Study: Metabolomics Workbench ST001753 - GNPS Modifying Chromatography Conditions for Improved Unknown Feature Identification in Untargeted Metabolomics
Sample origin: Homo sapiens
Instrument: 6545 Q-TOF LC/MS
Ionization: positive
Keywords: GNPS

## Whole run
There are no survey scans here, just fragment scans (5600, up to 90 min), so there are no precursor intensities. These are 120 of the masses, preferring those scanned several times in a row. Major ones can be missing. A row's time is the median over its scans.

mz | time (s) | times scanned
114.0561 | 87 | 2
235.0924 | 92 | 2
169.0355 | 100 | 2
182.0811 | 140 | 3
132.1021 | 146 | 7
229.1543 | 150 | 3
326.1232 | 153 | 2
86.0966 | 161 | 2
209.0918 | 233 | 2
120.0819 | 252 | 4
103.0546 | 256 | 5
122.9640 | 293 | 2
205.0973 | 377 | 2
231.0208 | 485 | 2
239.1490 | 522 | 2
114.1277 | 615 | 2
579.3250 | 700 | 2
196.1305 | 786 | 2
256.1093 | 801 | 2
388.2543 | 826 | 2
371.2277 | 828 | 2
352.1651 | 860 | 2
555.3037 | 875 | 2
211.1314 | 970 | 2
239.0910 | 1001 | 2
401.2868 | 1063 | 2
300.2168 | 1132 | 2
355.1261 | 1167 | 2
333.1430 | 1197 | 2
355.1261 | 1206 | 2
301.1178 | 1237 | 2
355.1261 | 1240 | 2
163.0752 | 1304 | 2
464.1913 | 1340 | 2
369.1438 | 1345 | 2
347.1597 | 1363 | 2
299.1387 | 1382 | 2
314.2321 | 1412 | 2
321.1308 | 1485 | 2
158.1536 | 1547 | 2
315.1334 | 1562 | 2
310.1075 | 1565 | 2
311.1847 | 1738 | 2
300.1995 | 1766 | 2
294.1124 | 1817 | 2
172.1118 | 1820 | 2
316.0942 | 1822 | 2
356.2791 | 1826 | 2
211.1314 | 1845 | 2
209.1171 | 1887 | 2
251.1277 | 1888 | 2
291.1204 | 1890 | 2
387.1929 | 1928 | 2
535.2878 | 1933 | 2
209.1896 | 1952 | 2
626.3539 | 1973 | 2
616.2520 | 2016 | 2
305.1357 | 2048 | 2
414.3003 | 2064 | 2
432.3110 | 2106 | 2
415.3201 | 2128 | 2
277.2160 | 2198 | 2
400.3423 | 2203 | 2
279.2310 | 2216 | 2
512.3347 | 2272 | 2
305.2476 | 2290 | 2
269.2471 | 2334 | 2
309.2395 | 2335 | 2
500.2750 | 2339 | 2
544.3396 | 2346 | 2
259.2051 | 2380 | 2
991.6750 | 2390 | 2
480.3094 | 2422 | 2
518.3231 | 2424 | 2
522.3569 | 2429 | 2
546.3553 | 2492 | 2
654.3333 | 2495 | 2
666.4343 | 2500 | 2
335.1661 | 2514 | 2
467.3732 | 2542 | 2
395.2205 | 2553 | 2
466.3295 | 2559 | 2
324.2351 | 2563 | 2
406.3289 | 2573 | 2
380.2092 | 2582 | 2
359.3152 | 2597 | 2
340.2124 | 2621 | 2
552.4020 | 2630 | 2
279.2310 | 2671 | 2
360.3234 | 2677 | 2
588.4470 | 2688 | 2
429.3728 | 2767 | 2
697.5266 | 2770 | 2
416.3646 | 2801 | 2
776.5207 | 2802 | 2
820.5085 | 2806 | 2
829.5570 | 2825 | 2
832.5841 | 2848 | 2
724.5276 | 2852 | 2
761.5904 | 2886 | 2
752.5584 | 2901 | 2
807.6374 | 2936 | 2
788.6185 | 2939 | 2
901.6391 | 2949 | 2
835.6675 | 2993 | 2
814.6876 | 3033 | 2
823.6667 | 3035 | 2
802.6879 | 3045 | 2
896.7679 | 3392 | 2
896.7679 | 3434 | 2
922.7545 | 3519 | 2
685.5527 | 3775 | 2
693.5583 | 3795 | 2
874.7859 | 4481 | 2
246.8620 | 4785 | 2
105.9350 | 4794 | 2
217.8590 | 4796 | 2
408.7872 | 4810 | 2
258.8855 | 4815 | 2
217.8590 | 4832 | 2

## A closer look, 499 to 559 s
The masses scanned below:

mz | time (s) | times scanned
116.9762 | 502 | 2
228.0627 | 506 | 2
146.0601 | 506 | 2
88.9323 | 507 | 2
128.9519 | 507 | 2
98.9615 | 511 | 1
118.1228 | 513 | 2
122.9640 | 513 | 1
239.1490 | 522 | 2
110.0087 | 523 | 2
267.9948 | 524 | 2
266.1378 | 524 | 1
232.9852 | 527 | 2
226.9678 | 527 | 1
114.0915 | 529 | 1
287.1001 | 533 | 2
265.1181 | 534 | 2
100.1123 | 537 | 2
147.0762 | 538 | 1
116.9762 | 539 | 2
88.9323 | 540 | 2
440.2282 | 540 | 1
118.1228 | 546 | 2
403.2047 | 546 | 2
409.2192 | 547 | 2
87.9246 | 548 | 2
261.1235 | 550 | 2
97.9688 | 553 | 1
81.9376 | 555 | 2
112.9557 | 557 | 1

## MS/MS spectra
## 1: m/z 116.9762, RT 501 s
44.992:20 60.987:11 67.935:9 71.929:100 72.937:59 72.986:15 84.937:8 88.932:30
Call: Likely inorganic or metal-containing ion.

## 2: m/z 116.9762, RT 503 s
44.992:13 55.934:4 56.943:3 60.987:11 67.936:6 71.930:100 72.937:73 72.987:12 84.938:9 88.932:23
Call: Likely inorganic or metal-containing ion.

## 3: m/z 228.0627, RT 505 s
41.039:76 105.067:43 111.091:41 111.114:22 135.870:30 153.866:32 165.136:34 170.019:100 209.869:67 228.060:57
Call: By mass alone: 111.091 C6H11N2+, 41.039 C3H5+.

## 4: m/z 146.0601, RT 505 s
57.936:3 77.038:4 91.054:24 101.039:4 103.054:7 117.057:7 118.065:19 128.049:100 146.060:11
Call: Ion formula C9H8NO+; adduct and structure open. Likely class: Isoquinolines and derivatives.
Assigned peaks:
146.060 precursor
128.049 C9H6N+
118.065 C8H8N+
103.054 C8H7+
91.054 C7H7+
77.038 C6H5+

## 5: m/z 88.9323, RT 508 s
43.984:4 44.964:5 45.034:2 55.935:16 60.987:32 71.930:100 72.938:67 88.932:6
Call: Likely inorganic or metal-containing ion.

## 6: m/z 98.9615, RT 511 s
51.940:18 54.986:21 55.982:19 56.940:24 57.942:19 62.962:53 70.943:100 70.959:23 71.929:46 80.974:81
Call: Likely inorganic or metal-containing ion.

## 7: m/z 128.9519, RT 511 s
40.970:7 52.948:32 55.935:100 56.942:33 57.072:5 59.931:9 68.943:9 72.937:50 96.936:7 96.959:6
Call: Likely inorganic or metal-containing ion.

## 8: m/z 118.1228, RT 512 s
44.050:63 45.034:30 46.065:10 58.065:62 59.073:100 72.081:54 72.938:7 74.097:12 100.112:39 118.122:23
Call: Likely N,N-Diethylethanolamine, CCN(CC)CCO (C6H15NO, [M+H]+). Likely class: Organonitrogen compounds.
Assigned peaks:
118.122 precursor
100.112 C6H14N+
74.097 C4H12N+
72.081 C4H10N+
58.065 C3H8N+
46.065 C2H8N+
45.034 C2H5O+
44.050 C2H6N+
Ranked candidates for C6H15NO [M+H]+:
N,N-Diethylethanolamine, CCN(CC)CCO 0.80
something else 0.20

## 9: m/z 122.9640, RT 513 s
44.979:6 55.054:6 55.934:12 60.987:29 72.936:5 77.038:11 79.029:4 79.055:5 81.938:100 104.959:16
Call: Likely inorganic or metal-containing ion.

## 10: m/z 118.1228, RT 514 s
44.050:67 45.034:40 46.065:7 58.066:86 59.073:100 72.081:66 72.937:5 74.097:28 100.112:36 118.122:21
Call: Likely N,N-Diethylethanolamine, CCN(CC)CCO (C6H15NO, [M+H]+).
Assigned peaks:
118.122 precursor
100.112 C6H14N+
74.097 C4H12N+
72.081 C4H10N+
58.066 C3H8N+
46.065 C2H8N+
45.034 C2H5O+
44.050 C2H6N+
Ranked candidates for C6H15NO [M+H]+:
N,N-Diethylethanolamine, CCN(CC)CCO 0.80
something else 0.20

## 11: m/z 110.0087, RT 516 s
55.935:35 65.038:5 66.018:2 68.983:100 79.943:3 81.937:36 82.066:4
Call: Likely inorganic or metal-containing ion.

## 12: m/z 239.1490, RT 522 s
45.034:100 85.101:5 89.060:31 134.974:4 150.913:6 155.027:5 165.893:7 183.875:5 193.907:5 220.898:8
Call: Ion formula probably C10H23O6+. The call may need more than this one scan.
Assigned peaks:
89.060 C4H9O2+
85.101 C6H13+
45.034 C2H5O+
Ranked candidates for C10H22O6 [M+H]+:
pentaethylene glycol, OCCOCCOCCOCCOCCO 0.27
something else 0.73

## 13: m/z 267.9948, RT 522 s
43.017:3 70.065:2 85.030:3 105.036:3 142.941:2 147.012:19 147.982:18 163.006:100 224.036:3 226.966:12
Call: Ranked ion formulas (unconfirmed): C7H10NO6S2+ 0.29.

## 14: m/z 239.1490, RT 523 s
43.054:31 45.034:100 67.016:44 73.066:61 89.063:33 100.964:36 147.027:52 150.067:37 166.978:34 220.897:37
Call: Ion formula probably C10H23O6+. The call may need more than this one scan. Much of the strong signal is not assigned to this ion.

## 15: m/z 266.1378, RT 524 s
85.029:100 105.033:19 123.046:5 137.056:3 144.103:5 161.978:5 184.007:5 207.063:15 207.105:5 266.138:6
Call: C14H20NO4, seen as [M]+. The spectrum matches Benzoyl-carnitine, OC(=O)CC(C[N+](C)(C)C)OC(=O)c1ccccc1 (MSI level 2).
Assigned peaks:
266.138 precursor
144.103 C7H14NO2+
105.033 C7H5O+ benzoyl
85.029 C4H5O2+ acylcarnitine marker

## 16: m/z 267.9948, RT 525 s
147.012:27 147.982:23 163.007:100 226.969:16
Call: Ranked ion formulas (unconfirmed): C7H10NO6S2+ 0.18.

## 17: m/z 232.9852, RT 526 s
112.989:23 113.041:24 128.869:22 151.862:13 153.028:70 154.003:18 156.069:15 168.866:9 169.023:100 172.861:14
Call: Losses from the precursor: SO3 to 153.028.

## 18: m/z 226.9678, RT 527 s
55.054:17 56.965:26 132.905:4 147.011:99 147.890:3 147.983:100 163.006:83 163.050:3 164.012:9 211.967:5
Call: Losses from the precursor: SO3 to 147.011. Ranked ion formulas (unconfirmed): C5H7O6S2+ 0.53. The first would be C5H6O6S2 as [M+H]+. If C5H7O6S2+: assigned ions: 163.006 C5H7O4S+, 147.011 C5H7O3S+, 55.054 C4H7+.

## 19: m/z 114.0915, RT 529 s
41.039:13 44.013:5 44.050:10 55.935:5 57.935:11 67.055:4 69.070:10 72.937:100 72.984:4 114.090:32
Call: Ion formula probably C6H12NO+. The call may need more than this one scan. Much of the strong signal is not assigned to this ion.

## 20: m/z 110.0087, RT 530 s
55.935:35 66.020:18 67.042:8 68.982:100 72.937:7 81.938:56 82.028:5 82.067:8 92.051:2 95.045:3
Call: Likely inorganic or metal-containing ion.

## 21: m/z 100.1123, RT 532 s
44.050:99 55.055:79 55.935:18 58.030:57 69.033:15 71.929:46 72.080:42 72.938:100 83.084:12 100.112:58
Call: Likely formula C6H13N ([M+H]+, ion C6H14N+).

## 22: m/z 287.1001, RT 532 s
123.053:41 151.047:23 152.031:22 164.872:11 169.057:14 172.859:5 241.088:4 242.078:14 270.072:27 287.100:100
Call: Best structure, with high confidence: Phenylacetylglutamine, NC(=O)CCC(NC(=O)Cc1ccccc1)C(=O)O (C13H16N2O4, [M+Na]+).
Assigned peaks:
287.100 precursor
270.072 C13H13NNaO4+
242.078 C12H13NNaO3+
169.057 C5H10N2NaO3+
152.031 C5H7NNaO3+
151.047 C5H8N2NaO2+
123.053 C4H8N2NaO+
Ranked candidates for C13H16N2O4 [M+Na]+:
Phenylacetylglutamine, NC(=O)CCC(NC(=O)Cc1ccccc1)C(=O)O 0.92
something else 0.08

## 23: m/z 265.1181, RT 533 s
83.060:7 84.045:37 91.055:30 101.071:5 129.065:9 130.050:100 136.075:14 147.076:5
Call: Elutes with scan 22, and the two masses fit one molecule, C13H16N2O4, as [M+Na]+ there and [M+H]+ here. [M+H]+ of Phenylacetylglutamine (C13H16N2O4); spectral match. N=C(O)CCC(N=C(O)Cc1ccccc1)C(=O)O.
Assigned peaks:
147.076 C5H11N2O3+
136.075 C8H10NO+ from *N=C(O)Cc1ccccc1
130.050 C5H8NO3+ from *C(CCC(=N)O)C(=O)O
129.065 C5H9N2O2+
101.071 C4H9N2O+
91.055 C7H7+ benzyl/tropylium
84.045 C4H6NO+
83.060 C4H7N2+

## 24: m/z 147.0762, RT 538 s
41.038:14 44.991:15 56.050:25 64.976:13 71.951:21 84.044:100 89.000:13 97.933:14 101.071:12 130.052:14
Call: Ion formula C5H11N2O3+; adduct and structure open. Possibly formed in the source.
Assigned peaks:
101.071 C4H9N2O+
84.044 C4H6NO+
56.050 C3H6N+
41.038 C3H5+

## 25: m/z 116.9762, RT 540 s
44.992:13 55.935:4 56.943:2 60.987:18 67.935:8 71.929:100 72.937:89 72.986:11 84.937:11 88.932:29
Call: Likely inorganic or metal-containing ion.

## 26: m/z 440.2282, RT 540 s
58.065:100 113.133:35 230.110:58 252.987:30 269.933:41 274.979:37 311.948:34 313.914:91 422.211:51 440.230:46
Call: Ion formula C22H34NO8+; adduct and structure open. This scan alone may not settle the call. Much of the strong signal is not assigned to this ion.

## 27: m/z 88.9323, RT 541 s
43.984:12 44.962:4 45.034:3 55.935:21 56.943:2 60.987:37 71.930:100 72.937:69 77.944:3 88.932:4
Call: Likely inorganic or metal-containing ion.

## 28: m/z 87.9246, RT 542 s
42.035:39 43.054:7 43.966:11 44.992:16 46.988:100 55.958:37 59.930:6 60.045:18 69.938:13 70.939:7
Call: Likely inorganic or metal-containing ion.

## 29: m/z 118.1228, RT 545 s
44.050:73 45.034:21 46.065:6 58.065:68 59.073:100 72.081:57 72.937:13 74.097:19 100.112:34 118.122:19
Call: Likely N,N-Diethylethanolamine, CCN(CC)CCO (C6H15NO, [M+H]+).
Assigned peaks:
118.122 precursor
100.112 C6H14N+
74.097 C4H12N+
72.081 C4H10N+
58.065 C3H8N+
46.065 C2H8N+
45.034 C2H5O+
44.050 C2H6N+
Ranked candidates for C6H15NO [M+H]+:
N,N-Diethylethanolamine, CCN(CC)CCO 0.80
something else 0.20

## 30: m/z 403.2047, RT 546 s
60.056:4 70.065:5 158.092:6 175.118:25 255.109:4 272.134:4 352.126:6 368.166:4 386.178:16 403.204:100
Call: [M+H]+ of C14H26N8O6; a weak lead is Asn-Asn-Arg, NC(=O)CC(N)C(=O)NC(CC(N)=O)C(=O)NC(CCCN=C(N)N)C(=O)O or something close to it.
Assigned peaks:
403.204 precursor
386.178 C14H24N7O6+
368.166 C14H22N7O5+
272.134 C10H18N5O4+
175.118 C6H15N4O2+
158.092 C6H12N3O2+
70.065 C4H8N+

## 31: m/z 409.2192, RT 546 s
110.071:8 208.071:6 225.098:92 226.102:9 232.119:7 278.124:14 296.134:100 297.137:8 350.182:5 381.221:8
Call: Ion formula probably C18H29N6O5+.
Assigned peaks:
350.182 C16H24N5O4+
296.134 C12H18N5O4+
278.124 C12H16N5O3+
225.098 C9H13N4O3+
208.071 C9H10N3O3+
110.071 C5H8N3+

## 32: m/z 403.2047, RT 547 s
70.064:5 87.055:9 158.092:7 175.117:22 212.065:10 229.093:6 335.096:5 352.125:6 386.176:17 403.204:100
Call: [M+H]+ of C14H26N8O6; a weak lead is Asn-Asn-Arg, NC(=O)CC(N)C(=O)NC(CC(N)=O)C(=O)NC(CCCN=C(N)N)C(=O)O or something close to it.
Assigned peaks:
403.204 precursor
386.176 C14H24N7O6+
229.093 C8H13N4O4+
158.092 C6H12N3O2+
87.055 C3H7N2O+
70.064 C4H8N+

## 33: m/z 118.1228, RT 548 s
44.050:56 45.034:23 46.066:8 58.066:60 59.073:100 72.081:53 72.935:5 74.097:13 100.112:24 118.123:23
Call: Likely N,N-Diethylethanolamine, CCN(CC)CCO (C6H15NO, [M+H]+).
Assigned peaks:
118.123 precursor
100.112 C6H14N+
74.097 C4H12N+
72.081 C4H10N+
58.066 C3H8N+
46.066 C2H8N+
45.034 C2H5O+
44.050 C2H6N+
Ranked candidates for C6H15NO [M+H]+:
N,N-Diethylethanolamine, CCN(CC)CCO 0.80
something else 0.20

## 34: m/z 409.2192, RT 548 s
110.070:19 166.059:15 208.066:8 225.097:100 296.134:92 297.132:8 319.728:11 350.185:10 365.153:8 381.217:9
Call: Ion formula probably C18H29N6O5+.
Assigned peaks:
350.185 C16H24N5O4+
296.134 C12H18N5O4+
225.097 C9H13N4O3+

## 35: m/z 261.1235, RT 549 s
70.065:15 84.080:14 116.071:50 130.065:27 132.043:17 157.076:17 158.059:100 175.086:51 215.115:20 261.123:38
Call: Likely formula C14H16N2O3 ([M+H]+, ion C14H17N2O3+).
Assigned peaks:
261.123 precursor
175.086 C10H11N2O+
158.059 C10H8NO+
157.076 C10H9N2+
132.043 C8H6NO+
130.065 C9H8N+
116.071 C5H10NO2+
84.080 C5H10N+
70.065 C4H8N+
Ranked candidates for C14H16N2O3 [M+H]+:
CC1(C)NC(C(=O)O)CC12C(O)=Nc1ccccc12 (in silico) 0.13
CCC1NC(C(=O)O)CC12C(=O)Nc1ccccc12 (in silico) 0.05
something else 0.82

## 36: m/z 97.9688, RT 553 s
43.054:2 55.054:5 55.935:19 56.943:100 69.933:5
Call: Likely inorganic or metal-containing ion.

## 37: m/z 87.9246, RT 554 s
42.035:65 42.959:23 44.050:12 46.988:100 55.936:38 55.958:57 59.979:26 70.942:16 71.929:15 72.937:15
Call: Likely inorganic or metal-containing ion.

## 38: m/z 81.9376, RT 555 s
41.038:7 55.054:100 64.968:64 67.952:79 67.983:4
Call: Likely inorganic or metal-containing ion. This scan alone may not settle the call.

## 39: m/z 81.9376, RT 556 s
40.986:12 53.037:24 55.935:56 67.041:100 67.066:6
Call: Likely inorganic or metal-containing ion.

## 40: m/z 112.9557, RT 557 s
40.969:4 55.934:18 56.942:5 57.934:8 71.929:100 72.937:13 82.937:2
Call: Likely inorganic or metal-containing ion.

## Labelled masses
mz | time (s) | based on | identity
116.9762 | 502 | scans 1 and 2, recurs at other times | probably an inorganic or metal-containing ion (perhaps background, or a peak's tail)
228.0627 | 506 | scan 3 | unlabelled
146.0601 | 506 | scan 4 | C9H8NO+
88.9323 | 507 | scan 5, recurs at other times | probably an inorganic or metal-containing ion (perhaps background, or a peak's tail)
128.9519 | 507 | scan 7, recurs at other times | probably an inorganic or metal-containing ion (perhaps background, or a peak's tail)
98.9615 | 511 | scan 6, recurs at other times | probably an inorganic or metal-containing ion (perhaps background, or a peak's tail)
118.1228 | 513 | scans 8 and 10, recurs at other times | likely N,N-Diethylethanolamine, C6H15NO [M+H]+, usually a lab contaminant (perhaps background, or a peak's tail)
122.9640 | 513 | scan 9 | probably an inorganic or metal-containing ion
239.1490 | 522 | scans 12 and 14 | tentatively C10H23O6+, in a PEG-type series, so probably a contaminant
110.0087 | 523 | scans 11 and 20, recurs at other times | probably an inorganic or metal-containing ion (perhaps background, or a peak's tail)
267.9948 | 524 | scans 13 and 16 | unlabelled
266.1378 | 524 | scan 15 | putatively Benzoyl-carnitine, C14H20NO4 [M]+
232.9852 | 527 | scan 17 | unlabelled
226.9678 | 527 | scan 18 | unlabelled
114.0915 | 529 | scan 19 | tentatively C6H12NO+ (the spectrum may be mixed)
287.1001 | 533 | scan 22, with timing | probably [M+Na]+ of the molecule that gives 265.1181 (putatively Phenylacetylglutamine)
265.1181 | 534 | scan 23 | putatively Phenylacetylglutamine, C13H16N2O4 [M+H]+
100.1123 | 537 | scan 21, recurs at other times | probably C6H13N [M+H]+ (perhaps background, or a peak's tail)
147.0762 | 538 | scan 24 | C5H11N2O3+
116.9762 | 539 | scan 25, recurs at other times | probably an inorganic or metal-containing ion (perhaps background, or a peak's tail)
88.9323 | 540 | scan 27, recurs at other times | probably an inorganic or metal-containing ion (perhaps background, or a peak's tail)
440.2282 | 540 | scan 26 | probably C22H34NO8+ (the spectrum may be mixed)
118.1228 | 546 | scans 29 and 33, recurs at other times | likely N,N-Diethylethanolamine, C6H15NO [M+H]+, usually a lab contaminant (perhaps background, or a peak's tail)
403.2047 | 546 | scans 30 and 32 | tentatively Asn-Asn-Arg or an isomer, C14H26N8O6 [M+H]+
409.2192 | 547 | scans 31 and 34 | tentatively C18H29N6O5+
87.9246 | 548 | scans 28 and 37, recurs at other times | probably an inorganic or metal-containing ion (perhaps background, or a peak's tail)
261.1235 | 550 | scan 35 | probably C14H16N2O3 [M+H]+
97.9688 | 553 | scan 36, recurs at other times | probably an inorganic or metal-containing ion (perhaps background, or a peak's tail)
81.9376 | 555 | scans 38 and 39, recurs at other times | probably an inorganic or metal-containing ion (perhaps background, or a peak's tail)
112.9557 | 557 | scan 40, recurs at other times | probably an inorganic or metal-containing ion (perhaps background, or a peak's tail)

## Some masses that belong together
- At 534 s, 2 masses probably come from one molecule, putatively Phenylacetylglutamine (C13H16N2O4): 265.1181 [M+H]+ and 287.1001 [M+Na]+.